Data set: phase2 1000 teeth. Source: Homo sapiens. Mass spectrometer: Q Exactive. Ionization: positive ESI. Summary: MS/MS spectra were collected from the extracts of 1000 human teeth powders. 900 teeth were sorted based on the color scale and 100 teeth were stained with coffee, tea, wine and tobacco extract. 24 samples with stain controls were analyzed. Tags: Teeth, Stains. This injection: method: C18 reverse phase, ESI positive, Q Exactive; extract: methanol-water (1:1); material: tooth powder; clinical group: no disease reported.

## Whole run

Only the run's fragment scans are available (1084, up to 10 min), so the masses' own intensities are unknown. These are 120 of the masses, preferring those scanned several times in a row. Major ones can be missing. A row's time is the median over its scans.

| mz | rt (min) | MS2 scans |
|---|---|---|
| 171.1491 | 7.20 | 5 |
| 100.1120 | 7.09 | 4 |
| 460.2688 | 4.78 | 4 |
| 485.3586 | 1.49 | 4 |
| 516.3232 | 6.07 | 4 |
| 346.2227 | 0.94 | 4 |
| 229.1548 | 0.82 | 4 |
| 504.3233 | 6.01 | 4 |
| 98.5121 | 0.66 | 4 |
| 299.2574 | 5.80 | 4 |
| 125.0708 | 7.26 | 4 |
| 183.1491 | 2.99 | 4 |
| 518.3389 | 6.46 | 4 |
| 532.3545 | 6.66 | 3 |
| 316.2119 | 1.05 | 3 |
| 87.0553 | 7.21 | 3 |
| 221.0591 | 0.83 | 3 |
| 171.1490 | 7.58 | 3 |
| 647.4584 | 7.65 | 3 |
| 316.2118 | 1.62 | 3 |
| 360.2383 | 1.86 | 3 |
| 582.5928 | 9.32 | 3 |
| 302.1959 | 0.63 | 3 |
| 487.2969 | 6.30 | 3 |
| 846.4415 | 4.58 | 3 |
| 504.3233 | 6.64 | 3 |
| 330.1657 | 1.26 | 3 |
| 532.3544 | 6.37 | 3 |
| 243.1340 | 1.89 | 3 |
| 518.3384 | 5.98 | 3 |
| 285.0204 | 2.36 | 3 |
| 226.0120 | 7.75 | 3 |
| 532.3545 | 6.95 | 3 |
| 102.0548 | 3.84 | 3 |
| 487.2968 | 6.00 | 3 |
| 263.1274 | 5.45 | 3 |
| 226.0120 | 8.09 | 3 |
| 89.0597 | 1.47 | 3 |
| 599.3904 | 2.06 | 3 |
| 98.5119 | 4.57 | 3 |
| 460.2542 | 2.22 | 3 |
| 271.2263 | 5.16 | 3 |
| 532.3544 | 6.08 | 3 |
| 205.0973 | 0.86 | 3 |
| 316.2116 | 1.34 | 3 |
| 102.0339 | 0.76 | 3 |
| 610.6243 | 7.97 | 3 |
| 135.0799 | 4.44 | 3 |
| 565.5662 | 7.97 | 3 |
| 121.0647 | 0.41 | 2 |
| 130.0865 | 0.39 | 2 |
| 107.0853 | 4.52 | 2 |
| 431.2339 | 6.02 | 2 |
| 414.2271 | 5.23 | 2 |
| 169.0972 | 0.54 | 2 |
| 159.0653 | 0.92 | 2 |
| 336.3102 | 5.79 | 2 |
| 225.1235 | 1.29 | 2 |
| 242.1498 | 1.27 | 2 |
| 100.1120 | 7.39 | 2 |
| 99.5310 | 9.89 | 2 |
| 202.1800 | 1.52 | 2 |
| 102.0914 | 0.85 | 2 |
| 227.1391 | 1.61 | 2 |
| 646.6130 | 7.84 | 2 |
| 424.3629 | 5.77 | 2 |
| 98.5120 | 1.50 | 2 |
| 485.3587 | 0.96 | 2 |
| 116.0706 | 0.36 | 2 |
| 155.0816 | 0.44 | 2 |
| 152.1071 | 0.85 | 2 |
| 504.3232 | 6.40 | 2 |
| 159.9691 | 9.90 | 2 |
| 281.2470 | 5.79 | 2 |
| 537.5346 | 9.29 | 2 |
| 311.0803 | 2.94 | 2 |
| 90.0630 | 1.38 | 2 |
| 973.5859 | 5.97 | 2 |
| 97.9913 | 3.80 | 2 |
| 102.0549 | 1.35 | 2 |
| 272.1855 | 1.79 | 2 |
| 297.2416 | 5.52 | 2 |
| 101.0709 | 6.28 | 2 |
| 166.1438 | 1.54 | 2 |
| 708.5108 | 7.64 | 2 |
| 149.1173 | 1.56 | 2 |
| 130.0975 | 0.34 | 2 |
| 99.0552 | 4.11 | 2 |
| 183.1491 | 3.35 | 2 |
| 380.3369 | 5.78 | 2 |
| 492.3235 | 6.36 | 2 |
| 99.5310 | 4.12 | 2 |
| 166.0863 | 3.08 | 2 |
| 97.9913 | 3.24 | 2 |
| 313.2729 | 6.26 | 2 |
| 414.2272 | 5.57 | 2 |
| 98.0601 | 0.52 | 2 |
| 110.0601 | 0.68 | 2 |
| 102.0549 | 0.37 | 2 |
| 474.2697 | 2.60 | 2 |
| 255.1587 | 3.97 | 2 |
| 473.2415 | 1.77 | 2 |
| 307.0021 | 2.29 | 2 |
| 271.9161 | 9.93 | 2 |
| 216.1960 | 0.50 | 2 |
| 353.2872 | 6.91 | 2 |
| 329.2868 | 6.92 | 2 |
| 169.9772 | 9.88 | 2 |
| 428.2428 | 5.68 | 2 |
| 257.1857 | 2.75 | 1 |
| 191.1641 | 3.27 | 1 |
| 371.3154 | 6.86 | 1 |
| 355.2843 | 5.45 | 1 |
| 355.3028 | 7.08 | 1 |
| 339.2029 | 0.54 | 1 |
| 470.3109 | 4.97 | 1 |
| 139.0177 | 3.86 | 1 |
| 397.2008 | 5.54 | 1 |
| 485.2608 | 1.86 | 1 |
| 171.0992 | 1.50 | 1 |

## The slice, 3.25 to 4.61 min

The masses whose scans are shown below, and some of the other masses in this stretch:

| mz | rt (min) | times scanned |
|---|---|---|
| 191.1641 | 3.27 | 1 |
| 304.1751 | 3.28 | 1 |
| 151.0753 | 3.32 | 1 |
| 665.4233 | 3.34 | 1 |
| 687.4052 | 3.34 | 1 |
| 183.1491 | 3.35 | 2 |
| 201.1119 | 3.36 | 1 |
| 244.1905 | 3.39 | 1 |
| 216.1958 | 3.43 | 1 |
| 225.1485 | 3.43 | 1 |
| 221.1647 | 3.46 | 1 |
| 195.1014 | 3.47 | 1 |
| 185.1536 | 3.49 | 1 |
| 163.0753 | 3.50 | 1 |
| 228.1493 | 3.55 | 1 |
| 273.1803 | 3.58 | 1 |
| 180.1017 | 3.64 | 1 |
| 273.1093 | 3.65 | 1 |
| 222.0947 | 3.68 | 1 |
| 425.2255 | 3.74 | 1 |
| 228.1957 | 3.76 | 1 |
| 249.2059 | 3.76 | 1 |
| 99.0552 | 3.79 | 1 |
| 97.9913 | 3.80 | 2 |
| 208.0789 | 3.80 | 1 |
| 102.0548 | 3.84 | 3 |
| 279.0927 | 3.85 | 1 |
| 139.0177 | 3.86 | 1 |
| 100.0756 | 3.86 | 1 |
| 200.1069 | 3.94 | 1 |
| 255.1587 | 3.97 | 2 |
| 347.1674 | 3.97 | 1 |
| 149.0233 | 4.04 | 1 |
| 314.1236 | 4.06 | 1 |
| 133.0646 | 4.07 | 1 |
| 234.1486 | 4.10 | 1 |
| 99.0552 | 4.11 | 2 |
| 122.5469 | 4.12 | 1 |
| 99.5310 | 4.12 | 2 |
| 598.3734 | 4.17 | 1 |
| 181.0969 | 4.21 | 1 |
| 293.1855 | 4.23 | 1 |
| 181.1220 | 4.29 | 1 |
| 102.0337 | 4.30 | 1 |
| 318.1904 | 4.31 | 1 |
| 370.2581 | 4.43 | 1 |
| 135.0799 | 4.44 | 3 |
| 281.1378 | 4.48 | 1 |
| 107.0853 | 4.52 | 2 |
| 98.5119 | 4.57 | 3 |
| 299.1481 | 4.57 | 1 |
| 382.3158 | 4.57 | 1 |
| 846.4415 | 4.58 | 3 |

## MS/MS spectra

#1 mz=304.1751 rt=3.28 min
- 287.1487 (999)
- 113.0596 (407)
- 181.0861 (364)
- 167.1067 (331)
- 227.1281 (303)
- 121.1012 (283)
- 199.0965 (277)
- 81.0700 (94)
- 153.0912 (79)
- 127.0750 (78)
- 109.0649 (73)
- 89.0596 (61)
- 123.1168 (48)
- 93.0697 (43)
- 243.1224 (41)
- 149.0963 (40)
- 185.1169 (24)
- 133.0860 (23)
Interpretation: Ion C14H26NO6+, likely [M+NH4]+ of C14H22O6; structure open. Confidence 0.99.
Peak assignments:
- 81.0700 C6H9+
- 89.0596 C4H9O2+
- 93.0697 C7H9+
- 109.0649 C7H9O+
- 113.0596 C6H9O2+
- 121.1012 C9H13+
- 123.1168 C9H15+
- 127.0750 C7H11O2+
- 153.0912 C9H13O2+
- 167.1067 C10H15O2+
- 199.0965 C10H15O4+
- 227.1281 C12H19O4+ (C2H7NO2 lost)
- 243.1224 C12H19O5+ (C2H7NO lost)
- 287.1487 C14H23O6+ (NH3 lost)

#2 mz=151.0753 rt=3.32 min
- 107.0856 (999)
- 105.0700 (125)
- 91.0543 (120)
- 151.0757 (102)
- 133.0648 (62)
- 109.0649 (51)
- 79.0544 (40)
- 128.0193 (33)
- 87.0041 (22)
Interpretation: Ion C9H11O2+, likely [M+H]+ of C9H10O2; structure open. Confidence 0.99. Class: Benzene and substituted derivatives.
Peak assignments:
- 79.0544 C6H7+ (C3H4O2 lost)
- 91.0543 C7H7+ (C2H4O2 lost)
- 105.0700 C8H9+ (CH2O2 lost)
- 107.0856 C8H11+ (CO2 lost)
- 109.0649 C7H9O+ (C2H2O lost)
- 133.0648 C9H9O+ (H2O lost)
- 151.0757 C9H11O2+ precursor
Candidates for C9H10O2 [M+H]+, with the chance of each:
- 3,4-Dimethylbenzoic acid, Cc1ccc(C(=O)O)cc1C: 23%
- Hydrocinnamic acid, O=C(O)CCc1ccccc1: 9%
- 3,5-dimethylbenzoic acid, Cc1cc(C)cc(C(=O)O)c1: 8%
- 2,3-dimethylbenzoic acid, Cc1cccc(C(=O)O)c1C: 7%
- 2,4-dimethylbenzoic acid, Cc1ccc(C(=O)O)c(C)c1: 5%
- other: 48%

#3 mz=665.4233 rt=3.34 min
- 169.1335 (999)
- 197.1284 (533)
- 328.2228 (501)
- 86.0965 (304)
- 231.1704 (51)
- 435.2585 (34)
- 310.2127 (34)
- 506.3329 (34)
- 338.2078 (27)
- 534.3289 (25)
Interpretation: Ion C33H57N6O8+, likely [M+H]+ of C33H56N6O8; structure open. Confidence 0.98. Class: Polypeptides.
Peak assignments:
- 86.0965 C5H12N+
- 169.1335 C9H17N2O+
- 197.1284 C10H17N2O2+
- 231.1704 C11H23N2O3+
- 328.2228 C16H30N3O4+

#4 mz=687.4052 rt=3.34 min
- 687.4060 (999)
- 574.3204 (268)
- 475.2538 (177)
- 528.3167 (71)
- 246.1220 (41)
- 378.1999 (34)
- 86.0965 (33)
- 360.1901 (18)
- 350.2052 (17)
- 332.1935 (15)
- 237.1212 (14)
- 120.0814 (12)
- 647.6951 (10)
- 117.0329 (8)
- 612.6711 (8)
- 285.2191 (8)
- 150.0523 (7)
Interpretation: Comes out with scan 3, and together they fit one molecule, C33H56N6O8, as [M+H]+ there and [M+Na]+ here. That would make the ion C33H56N6NaO8+.
Peak assignments:
- 86.0965 C5H12N+
- 120.0814 C8H10N+
- 237.1212 C10H18N2NaO3+
- 246.1220 C11H17N3NaO2+
- 574.3204 C27H45N5NaO7+
- 687.4060 C33H56N6NaO8+ precursor

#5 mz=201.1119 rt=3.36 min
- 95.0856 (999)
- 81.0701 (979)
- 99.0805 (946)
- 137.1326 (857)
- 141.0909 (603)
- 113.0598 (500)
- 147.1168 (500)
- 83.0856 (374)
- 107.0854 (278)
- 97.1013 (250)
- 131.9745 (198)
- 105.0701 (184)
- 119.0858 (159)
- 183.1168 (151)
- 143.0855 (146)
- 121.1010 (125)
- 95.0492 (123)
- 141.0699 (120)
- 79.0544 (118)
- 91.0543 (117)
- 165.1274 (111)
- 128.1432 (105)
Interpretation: The ion is C10H17O4+. Confidence 0.99.
Peak assignments:
- 79.0544 C6H7+
- 81.0701 C6H9+
- 83.0856 C6H11+
- 91.0543 C7H7+
- 95.0492 C6H7O+
- 95.0856 C7H11+
- 97.1013 C7H13+
- 99.0805 C6H11O+
- 105.0701 C8H9+
- 107.0854 C8H11+ (C2H6O4 lost)
- 113.0598 C6H9O2+ (C4H8O2 lost)
- 119.0858 C9H11+
- 121.1010 C9H13+ (CH4O4 lost)
- 141.0909 C8H13O2+ (C2H4O2 lost)

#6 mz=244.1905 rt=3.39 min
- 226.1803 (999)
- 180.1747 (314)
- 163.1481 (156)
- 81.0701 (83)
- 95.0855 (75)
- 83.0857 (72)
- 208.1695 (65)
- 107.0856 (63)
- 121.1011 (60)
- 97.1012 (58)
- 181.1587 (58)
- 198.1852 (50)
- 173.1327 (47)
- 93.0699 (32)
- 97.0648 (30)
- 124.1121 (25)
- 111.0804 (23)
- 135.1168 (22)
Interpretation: Ion C13H26NO3+, likely [M+H]+ of C13H25NO3; structure open. Confidence 0.99. Class: Fatty Acyls.
Peak assignments:
- 81.0701 C6H9+
- 83.0857 C6H11+
- 95.0855 C7H11+
- 97.1012 C7H13+
- 107.0856 C8H11+
- 121.1011 C9H13+
- 163.1481 C12H19+
- 173.1327 C13H17+
- 180.1747 C12H22N+ (CH2O2 + H2O lost)
- 181.1587 C12H21O+ (CH5NO2 lost)
- 198.1852 C12H24NO+ (CH2O2 lost)
- 208.1695 C13H22NO+ (2 H2O lost)
- 226.1803 C13H24NO2+ (H2O lost)
Candidates for C13H25NO3 [M+H]+, with the chance of each:
- 13-amino-13-oxotridecanoic acid, NC(=O)CCCCCCCCCCCC(=O)O (in silico): 21%
- other: 79%

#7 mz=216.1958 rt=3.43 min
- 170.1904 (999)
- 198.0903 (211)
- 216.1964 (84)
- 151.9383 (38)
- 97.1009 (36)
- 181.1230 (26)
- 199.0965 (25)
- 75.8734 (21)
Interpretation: Ion C12H26NO2+, likely [M+H]+ of C12H25NO2; structure open. Confidence 0.99. Class: Carboxylic acids and derivatives.
Peak assignments:
- 170.1904 C11H24N+ (CH2O2 lost)
- 216.1964 C12H26NO2+ precursor
Candidates for C12H25NO2 [M+H]+, with the chance of each:
- 2-aminododecanoic acid, CCCCCCCCCCC(N)C(=O)O: 41%
- CC(C)CCCCCCCC(N)C(=O)O (in silico): 6%
- other: 53%

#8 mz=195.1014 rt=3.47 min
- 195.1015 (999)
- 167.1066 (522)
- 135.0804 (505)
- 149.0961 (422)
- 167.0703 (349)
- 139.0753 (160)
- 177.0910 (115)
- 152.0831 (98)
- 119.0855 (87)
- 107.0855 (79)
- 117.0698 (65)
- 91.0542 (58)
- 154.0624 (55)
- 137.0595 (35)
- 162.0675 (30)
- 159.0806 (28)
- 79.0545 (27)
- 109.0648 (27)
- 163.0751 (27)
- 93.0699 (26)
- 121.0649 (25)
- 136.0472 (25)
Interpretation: Ion C11H15O3+, likely [M+H]+ of C11H14O3; structure open. Confidence 0.85.
Peak assignments:
- 79.0545 C6H7+
- 91.0542 C7H7+
- 93.0699 C7H9+
- 107.0855 C8H11+ (C3H4O3 lost)
- 109.0648 C7H9O+ (C4H6O2 lost)
- 117.0698 C9H9+ (C2H6O3 lost)
- 119.0855 C9H11+ (C2H4O3 lost)
- 121.0649 C8H9O+ (C3H6O2 lost)
- 135.0804 C9H11O+ (C2H4O2 lost)
- 137.0595 C8H9O2+ (C3H6O lost)
- 139.0753 C8H11O2+ (C3H4O lost)
- 149.0961 C10H13O+ (CH2O2 lost)
- 152.0831 C9H12O2+•
- 154.0624 C8H10O3+•
- 159.0806 C11H11O+ (2 H2O lost)
- 163.0751 C10H11O2+ (CH4O lost)
- 167.0703 C9H11O3+ (C2H4 lost)
- 167.1066 C10H15O2+ (CO lost)
- 177.0910 C11H13O2+ (H2O lost)
- 195.1015 C11H15O3+ precursor

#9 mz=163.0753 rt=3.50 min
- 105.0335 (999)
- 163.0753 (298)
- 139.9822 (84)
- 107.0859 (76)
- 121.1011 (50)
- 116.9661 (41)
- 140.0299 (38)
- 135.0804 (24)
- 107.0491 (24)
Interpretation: The ion is C10H11O2+. Confidence 1.00.
Peak assignments:
- 105.0335 C7H5O+ (C3H6O lost)
- 107.0859 C8H11+ (C2O2 lost)
- 163.0753 C10H11O2+ precursor

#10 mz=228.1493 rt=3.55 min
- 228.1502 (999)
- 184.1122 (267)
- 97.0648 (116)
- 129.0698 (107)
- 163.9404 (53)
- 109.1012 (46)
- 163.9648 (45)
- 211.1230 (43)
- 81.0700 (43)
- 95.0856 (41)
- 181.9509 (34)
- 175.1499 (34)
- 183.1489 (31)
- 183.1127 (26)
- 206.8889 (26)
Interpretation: The ion is C14H18N3+. Confidence 0.92.
Peak assignments:
- 81.0700 C6H9+
- 95.0856 C7H11+
- 109.1012 C8H13+
- 129.0698 C10H9+ (C4H9N3 lost)
- 184.1122 C13H14N+ (CH4N2 lost)
- 211.1230 C14H15N2+ (NH3 lost)
- 228.1502 C14H18N3+ precursor

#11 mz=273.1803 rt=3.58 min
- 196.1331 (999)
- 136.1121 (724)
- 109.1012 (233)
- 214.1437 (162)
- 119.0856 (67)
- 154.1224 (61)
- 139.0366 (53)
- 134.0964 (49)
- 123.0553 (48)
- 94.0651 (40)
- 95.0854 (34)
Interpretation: Ion C13H25N2O4+, likely [M+NH4]+ of C13H21NO4; structure open. Confidence 0.97.
Peak assignments:
- 94.0651 C6H8N+
- 109.1012 C8H13+
- 119.0856 C9H11+
- 123.0553 C6H7N2O+
- 134.0964 C9H12N+
- 136.1121 C9H14N+
- 154.1224 C9H16NO+
- 196.1331 C11H18NO2+ (C2H7NO2 lost)
- 214.1437 C11H20NO3+ (C2H5NO lost)

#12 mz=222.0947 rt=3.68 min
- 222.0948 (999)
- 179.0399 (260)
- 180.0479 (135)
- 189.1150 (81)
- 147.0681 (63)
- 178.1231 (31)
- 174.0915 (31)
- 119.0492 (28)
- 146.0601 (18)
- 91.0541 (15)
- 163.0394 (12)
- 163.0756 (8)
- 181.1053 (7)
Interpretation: Ion C12H16NOS+, likely [M+H]+ of C12H15NOS; structure open. Confidence 0.98.
Peak assignments:
- 91.0541 C7H7+
- 119.0492 C8H7O+
- 146.0601 C9H8NO+ (C3H8S lost)
- 147.0681 C9H9NO+•
- 174.0915 C11H12NO+ (CH4S lost)
- 178.1231 C11H16NO+ (CS lost)
- 179.0399 C9H9NOS+•
- 180.0479 C9H10NOS+ (C3H6 lost)
- 189.1150 C12H15NO+•
- 222.0948 C12H16NOS+ precursor

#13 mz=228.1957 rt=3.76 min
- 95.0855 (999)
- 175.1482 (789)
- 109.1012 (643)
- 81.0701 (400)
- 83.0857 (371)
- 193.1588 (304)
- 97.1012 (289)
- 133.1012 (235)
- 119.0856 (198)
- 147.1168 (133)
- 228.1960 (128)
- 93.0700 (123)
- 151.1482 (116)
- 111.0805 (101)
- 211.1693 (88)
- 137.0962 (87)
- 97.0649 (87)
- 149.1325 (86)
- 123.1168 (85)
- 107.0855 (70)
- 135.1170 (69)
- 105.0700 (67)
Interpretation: The ion is C13H26NO2+. Confidence 1.00. Class: Fatty Acyls.
Peak assignments:
- 81.0701 C6H9+
- 83.0857 C6H11+
- 93.0700 C7H9+
- 95.0855 C7H11+
- 97.0649 C6H9O+
- 97.1012 C7H13+
- 105.0700 C8H9+
- 107.0855 C8H11+
- 109.1012 C8H13+
- 111.0805 C7H11O+
- 119.0856 C9H11+
- 123.1168 C9H15+
- 133.1012 C10H13+
- 135.1170 C10H15+
- 147.1168 C11H15+
- 149.1325 C11H17+
- 151.1482 C11H19+ (C2H7NO2 lost)
- 175.1482 C13H19+ (2 H2O + NH3 lost)
- 193.1588 C13H21O+ (H2O + NH3 lost)
- 211.1693 C13H23O2+ (NH3 lost)
- 228.1960 C13H26NO2+ precursor

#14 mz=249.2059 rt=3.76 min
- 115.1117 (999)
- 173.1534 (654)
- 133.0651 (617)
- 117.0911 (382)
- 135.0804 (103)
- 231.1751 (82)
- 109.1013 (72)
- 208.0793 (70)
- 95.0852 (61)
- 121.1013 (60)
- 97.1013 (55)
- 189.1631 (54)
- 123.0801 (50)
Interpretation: Ion C13H29O4+, likely [M+H]+ of C13H28O4; structure open. Confidence 0.94. Class: Organooxygen compounds.
Peak assignments:
- 95.0852 C7H11+
- 97.1013 C7H13+
- 109.1013 C8H13+
- 115.1117 C7H15O+
- 117.0911 C6H13O2+
- 121.1013 C9H13+
- 123.0801 C8H11O+
- 173.1534 C10H21O2+ (C3H8O2 lost)
Candidates for C13H28O4 [M+H]+, with the chance of each:
- Tri(propylene glycol) butyl ether, CCCCOCC(C)OCC(C)OCC(C)O: 18%
- 2-[2-(2-butoxypropoxy)propoxy]propan-1-ol, CCCCOC(C)COC(C)COC(C)CO: 5%
- 3-[3-(3-butoxypropoxy)propoxy]propan-1-ol, CCCCOCCCOCCCOCCCO: 4%
- other: 73%

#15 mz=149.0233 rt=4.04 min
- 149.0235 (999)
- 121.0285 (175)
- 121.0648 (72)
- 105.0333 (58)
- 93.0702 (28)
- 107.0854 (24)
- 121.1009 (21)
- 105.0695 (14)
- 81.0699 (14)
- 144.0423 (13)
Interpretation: The ion is C8H5O3+. Confidence 1.00.
Peak assignments:
- 105.0333 C7H5O+ (CO2 lost)
- 121.0285 C7H5O2+ (CO lost)
- 149.0235 C8H5O3+ precursor

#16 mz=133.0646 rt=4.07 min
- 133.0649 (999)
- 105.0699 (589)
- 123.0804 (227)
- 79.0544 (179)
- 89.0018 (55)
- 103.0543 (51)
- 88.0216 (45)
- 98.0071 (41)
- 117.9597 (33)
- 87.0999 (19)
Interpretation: The ion is C9H9O+. Confidence 1.00. Class: Benzene and substituted derivatives.
Peak assignments:
- 79.0544 C6H7+ (C3H2O lost)
- 103.0543 C8H7+ (CH2O lost)
- 105.0699 C8H9+ (CO lost)
- 133.0649 C9H9O+ precursor

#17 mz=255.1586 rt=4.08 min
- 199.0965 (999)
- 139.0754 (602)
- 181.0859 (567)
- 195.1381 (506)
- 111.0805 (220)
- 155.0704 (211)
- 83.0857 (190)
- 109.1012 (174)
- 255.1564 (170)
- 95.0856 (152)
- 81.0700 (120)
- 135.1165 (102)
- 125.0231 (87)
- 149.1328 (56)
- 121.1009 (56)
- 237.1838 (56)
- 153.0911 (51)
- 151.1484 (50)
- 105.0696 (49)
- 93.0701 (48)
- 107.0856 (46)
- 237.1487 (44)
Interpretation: The ion is C14H23O4+. Confidence 0.99.
Peak assignments:
- 81.0700 C6H9+
- 83.0857 C6H11+
- 93.0701 C7H9+
- 95.0856 C7H11+
- 105.0696 C8H9+
- 107.0856 C8H11+
- 109.1012 C8H13+
- 111.0805 C7H11O+
- 121.1009 C9H13+
- 125.0231 C6H5O3+
- 135.1165 C10H15+
- 139.0754 C8H11O2+
- 149.1328 C11H17+
- 151.1484 C11H19+
- 153.0911 C9H13O2+
- 155.0704 C8H11O3+
- 181.0859 C10H13O3+ (C4H10O lost)
- 195.1381 C12H19O2+ (C2H4O2 lost)
- 199.0965 C10H15O4+ (C4H8 lost)
- 237.1487 C14H21O3+ (H2O lost)
- 255.1564 C14H23O4+ precursor

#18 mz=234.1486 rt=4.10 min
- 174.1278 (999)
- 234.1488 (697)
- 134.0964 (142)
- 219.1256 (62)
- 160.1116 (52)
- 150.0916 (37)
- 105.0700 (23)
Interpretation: The ion is C14H20NO2+. Confidence 1.00.
Peak assignments:
- 134.0964 C9H12N+
- 160.1116 C11H14N+ (C3H6O2 lost)
- 174.1278 C12H16N+ (C2H4O2 lost)
- 234.1488 C14H20NO2+ precursor

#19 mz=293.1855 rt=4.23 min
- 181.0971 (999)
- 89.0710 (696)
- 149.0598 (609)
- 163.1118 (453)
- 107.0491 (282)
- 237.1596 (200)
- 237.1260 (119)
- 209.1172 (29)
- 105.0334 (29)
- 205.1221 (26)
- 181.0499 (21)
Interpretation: Ion C16H25N2O3+, likely [M+H]+ of C16H24N2O3; structure open. Confidence 0.94. Class: Benzene and substituted derivatives.
Peak assignments:
- 89.0710 C3H9N2O+
- 107.0491 C7H7O+
- 149.0598 C9H9O2+
- 163.1118 C11H15O+
- 181.0971 C9H13N2O2+
- 237.1596 C13H21N2O2+ (C3H4O lost)
Candidates for C16H24N2O3 [M+H]+, with the chance of each:
- CCC(=O)NNC(=O)CCc1ccc(O)c(C(C)(C)C)c1 (in silico): 19%
- other: 81%

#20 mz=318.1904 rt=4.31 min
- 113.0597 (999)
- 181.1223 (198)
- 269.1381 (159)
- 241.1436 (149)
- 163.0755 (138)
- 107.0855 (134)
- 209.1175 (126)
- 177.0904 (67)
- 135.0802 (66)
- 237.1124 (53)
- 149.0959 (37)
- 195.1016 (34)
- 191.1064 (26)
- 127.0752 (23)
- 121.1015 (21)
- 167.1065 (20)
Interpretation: Ion C15H28NO6+, likely [M+NH4]+ of C15H24O6; structure open. Confidence 0.98.
Peak assignments:
- 107.0855 C8H11+
- 113.0597 C6H9O2+
- 135.0802 C9H11O+
- 163.0755 C10H11O2+
- 181.1223 C11H17O2+
- 209.1175 C12H17O3+
- 237.1124 C13H17O4+
- 241.1436 C13H21O4+ (C2H7NO2 lost)
- 269.1381 C14H21O5+

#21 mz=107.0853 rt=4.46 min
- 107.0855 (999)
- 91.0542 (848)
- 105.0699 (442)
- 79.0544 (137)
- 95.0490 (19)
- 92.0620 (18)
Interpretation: The ion is C8H11+. Confidence 1.00.
Peak assignments:
- 79.0544 C6H7+ (C2H4 lost)
- 91.0542 C7H7+ (CH4 lost)
- 107.0855 C8H11+ precursor
Candidates for C8H12O [M+H-H2O]+, with the chance of each:
- 2,5-dimethylcyclohexa-2,4-dien-1-ol, CC1=CC=C(C)C(O)C1: 7%
- 1,5-dimethylcyclohexa-2,4-dien-1-ol, CC1=CC=CC(C)(O)C1: 6%
- 1,4-dimethylcyclohexa-2,4-dien-1-ol, CC1=CCC(C)(O)C=C1: 5%
- other: 82%

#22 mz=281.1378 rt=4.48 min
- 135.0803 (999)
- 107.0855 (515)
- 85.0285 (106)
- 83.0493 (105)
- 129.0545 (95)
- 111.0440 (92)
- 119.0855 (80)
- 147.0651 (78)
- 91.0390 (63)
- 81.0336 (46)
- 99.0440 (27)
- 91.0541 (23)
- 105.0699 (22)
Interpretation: The ion is C15H21O5+. Confidence 0.99.
Peak assignments:
- 81.0336 C5H5O+
- 83.0493 C5H7O+
- 85.0285 C4H5O2+
- 91.0390 C3H7O3+
- 107.0855 C8H11+
- 111.0440 C6H7O2+
- 119.0855 C9H11+
- 129.0545 C6H9O3+
- 135.0803 C9H11O+
- 147.0651 C6H11O4+
Candidates for C15H22O6 [M+H-H2O]+, with the chance of each:
- Cc1ccc(C2OC(CO)C(O)C(C(O)CO)O2)cc1C: 9%
- Cc1ccc(C2OCC(O)C(C(O)C(O)CO)O2)c(C)c1: 5%
- other: 86%

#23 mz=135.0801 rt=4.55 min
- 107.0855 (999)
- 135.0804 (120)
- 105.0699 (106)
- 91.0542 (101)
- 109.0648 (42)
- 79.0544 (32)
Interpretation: The ion is C9H11O+. Confidence 1.00. Class: Benzene and substituted derivatives.
Peak assignments:
- 91.0542 C7H7+ (C2H4O lost)
- 105.0699 C8H9+ (CH2O lost)
- 107.0855 C8H11+ (CO lost)
- 109.0648 C7H9O+ (C2H2 lost)
- 135.0804 C9H11O+ precursor

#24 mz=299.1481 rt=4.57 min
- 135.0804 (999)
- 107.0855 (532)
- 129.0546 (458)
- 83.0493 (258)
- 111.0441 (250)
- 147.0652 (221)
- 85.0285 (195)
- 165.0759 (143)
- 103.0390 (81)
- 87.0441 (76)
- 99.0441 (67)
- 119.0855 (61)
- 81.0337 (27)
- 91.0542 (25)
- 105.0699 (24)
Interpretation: Ion C15H23O6+, likely [M+H]+ of C15H22O6; structure open. Confidence 0.98.
Peak assignments:
- 83.0493 C5H7O+
- 85.0285 C4H5O2+
- 87.0441 C4H7O2+
- 99.0441 C5H7O2+
- 103.0390 C4H7O3+
- 107.0855 C8H11+
- 111.0441 C6H7O2+
- 119.0855 C9H11+
- 129.0546 C6H9O3+
- 135.0804 C9H11O+
- 147.0652 C6H11O4+
- 165.0759 C6H13O5+
Candidates for C15H22O6 [M+H]+, with the chance of each:
- Cc1ccc(C2OCC(O)C(C(O)C(O)CO)O2)cc1C: 11%
- Cc1ccc(C2OC(CO)C(O)C(C(O)CO)O2)cc1C: 8%
- Cc1ccc(C2OCC(O)C(C(O)C(O)CO)O2)c(C)c1: 6%
- other: 75%

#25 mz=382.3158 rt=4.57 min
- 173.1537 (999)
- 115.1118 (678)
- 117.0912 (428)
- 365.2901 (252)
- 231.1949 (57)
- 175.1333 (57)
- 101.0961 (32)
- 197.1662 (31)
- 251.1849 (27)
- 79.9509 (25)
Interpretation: Ion C19H44NO6+, likely [M+NH4]+ of C19H40O6; structure open. Confidence 0.99. Class: Organooxygen compounds.
Peak assignments:
- 115.1118 C7H15O+
- 117.0912 C6H13O2+
- 173.1537 C10H21O2+
- 175.1333 C9H19O3+
- 365.2901 C19H41O6+ (NH3 lost)
Candidates for C19H40O6 [M+NH4]+, with the chance of each:
- 5,8,11,14-tetramethyl-4,7,10,13,16-pentaoxaicosan-2-ol, CCCCOCC(C)OCC(C)OCC(C)OCC(C)OCC(C)O: 47%
- CCCCOC(C)COC(C)COC(C)COC(C)COC(C)CO: 11%
- CC(C)COC(C)COC(C)COC(C)COC(C)COC(C)CO: 9%
- other: 33%

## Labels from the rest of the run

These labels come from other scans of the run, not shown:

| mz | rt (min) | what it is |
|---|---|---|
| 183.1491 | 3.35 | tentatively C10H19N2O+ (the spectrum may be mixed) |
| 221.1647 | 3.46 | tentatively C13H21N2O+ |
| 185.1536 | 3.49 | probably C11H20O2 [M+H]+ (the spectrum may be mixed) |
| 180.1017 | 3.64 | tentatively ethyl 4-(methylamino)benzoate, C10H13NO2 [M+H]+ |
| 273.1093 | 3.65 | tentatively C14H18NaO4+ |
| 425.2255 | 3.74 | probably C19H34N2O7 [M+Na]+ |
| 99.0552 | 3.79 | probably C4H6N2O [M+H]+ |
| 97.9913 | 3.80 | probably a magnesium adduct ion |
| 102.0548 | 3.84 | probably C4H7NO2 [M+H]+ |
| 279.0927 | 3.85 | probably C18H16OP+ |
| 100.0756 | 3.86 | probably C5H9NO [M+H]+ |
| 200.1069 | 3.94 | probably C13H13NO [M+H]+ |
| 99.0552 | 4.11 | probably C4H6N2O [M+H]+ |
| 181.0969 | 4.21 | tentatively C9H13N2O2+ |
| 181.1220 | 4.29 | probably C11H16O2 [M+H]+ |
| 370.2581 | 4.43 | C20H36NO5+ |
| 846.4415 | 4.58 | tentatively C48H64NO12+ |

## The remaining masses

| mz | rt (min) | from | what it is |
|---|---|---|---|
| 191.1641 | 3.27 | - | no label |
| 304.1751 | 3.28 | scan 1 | probably C14H22O6 [M+NH4]+ |
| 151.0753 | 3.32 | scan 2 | probably C9H10O2 [M+H]+ |
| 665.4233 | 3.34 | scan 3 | probably C33H56N6O8 [M+H]+ |
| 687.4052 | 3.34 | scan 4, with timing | probably [M+Na]+ of the molecule that gives 665.4233 (C33H56N6O8) |
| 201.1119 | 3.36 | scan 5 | C10H17O4+ |
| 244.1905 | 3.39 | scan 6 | probably C13H25NO3 [M+H]+ |
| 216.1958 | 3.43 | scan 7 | probably C12H25NO2 [M+H]+ |
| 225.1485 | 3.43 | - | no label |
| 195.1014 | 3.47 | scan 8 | probably C11H14O3 [M+H]+ |
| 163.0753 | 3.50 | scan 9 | C10H11O2+ |
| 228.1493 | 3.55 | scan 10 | C14H18N3+ |
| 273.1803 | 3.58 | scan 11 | probably C13H21NO4 [M+NH4]+ |
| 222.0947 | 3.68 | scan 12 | probably C12H15NOS [M+H]+ |
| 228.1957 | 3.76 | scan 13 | C13H26NO2+ |
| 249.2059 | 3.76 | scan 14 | probably C13H28O4 [M+H]+ |
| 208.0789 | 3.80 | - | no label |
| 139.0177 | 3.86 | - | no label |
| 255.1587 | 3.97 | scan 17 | C14H23O4+ |
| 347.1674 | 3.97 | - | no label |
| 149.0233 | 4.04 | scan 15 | C8H5O3+ |
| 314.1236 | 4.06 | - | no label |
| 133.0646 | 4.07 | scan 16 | C9H9O+ |
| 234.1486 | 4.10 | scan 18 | C14H20NO2+ |
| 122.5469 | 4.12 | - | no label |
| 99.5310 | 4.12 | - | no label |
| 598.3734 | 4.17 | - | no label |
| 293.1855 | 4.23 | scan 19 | probably C16H24N2O3 [M+H]+ |
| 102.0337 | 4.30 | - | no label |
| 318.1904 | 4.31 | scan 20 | probably C15H24O6 [M+NH4]+ |
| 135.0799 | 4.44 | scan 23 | C9H11O+ |
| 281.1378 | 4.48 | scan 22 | C15H21O5+ |
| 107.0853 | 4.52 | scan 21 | C8H11+ |
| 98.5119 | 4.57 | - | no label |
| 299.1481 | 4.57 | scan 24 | probably C15H22O6 [M+H]+ |
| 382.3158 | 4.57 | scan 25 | probably C19H40O6 [M+NH4]+ |

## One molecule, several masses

- At 3.34 min, 2 masses probably come from one molecule, C33H56N6O8: 665.4233 [M+H]+ and 687.4052 [M+Na]+.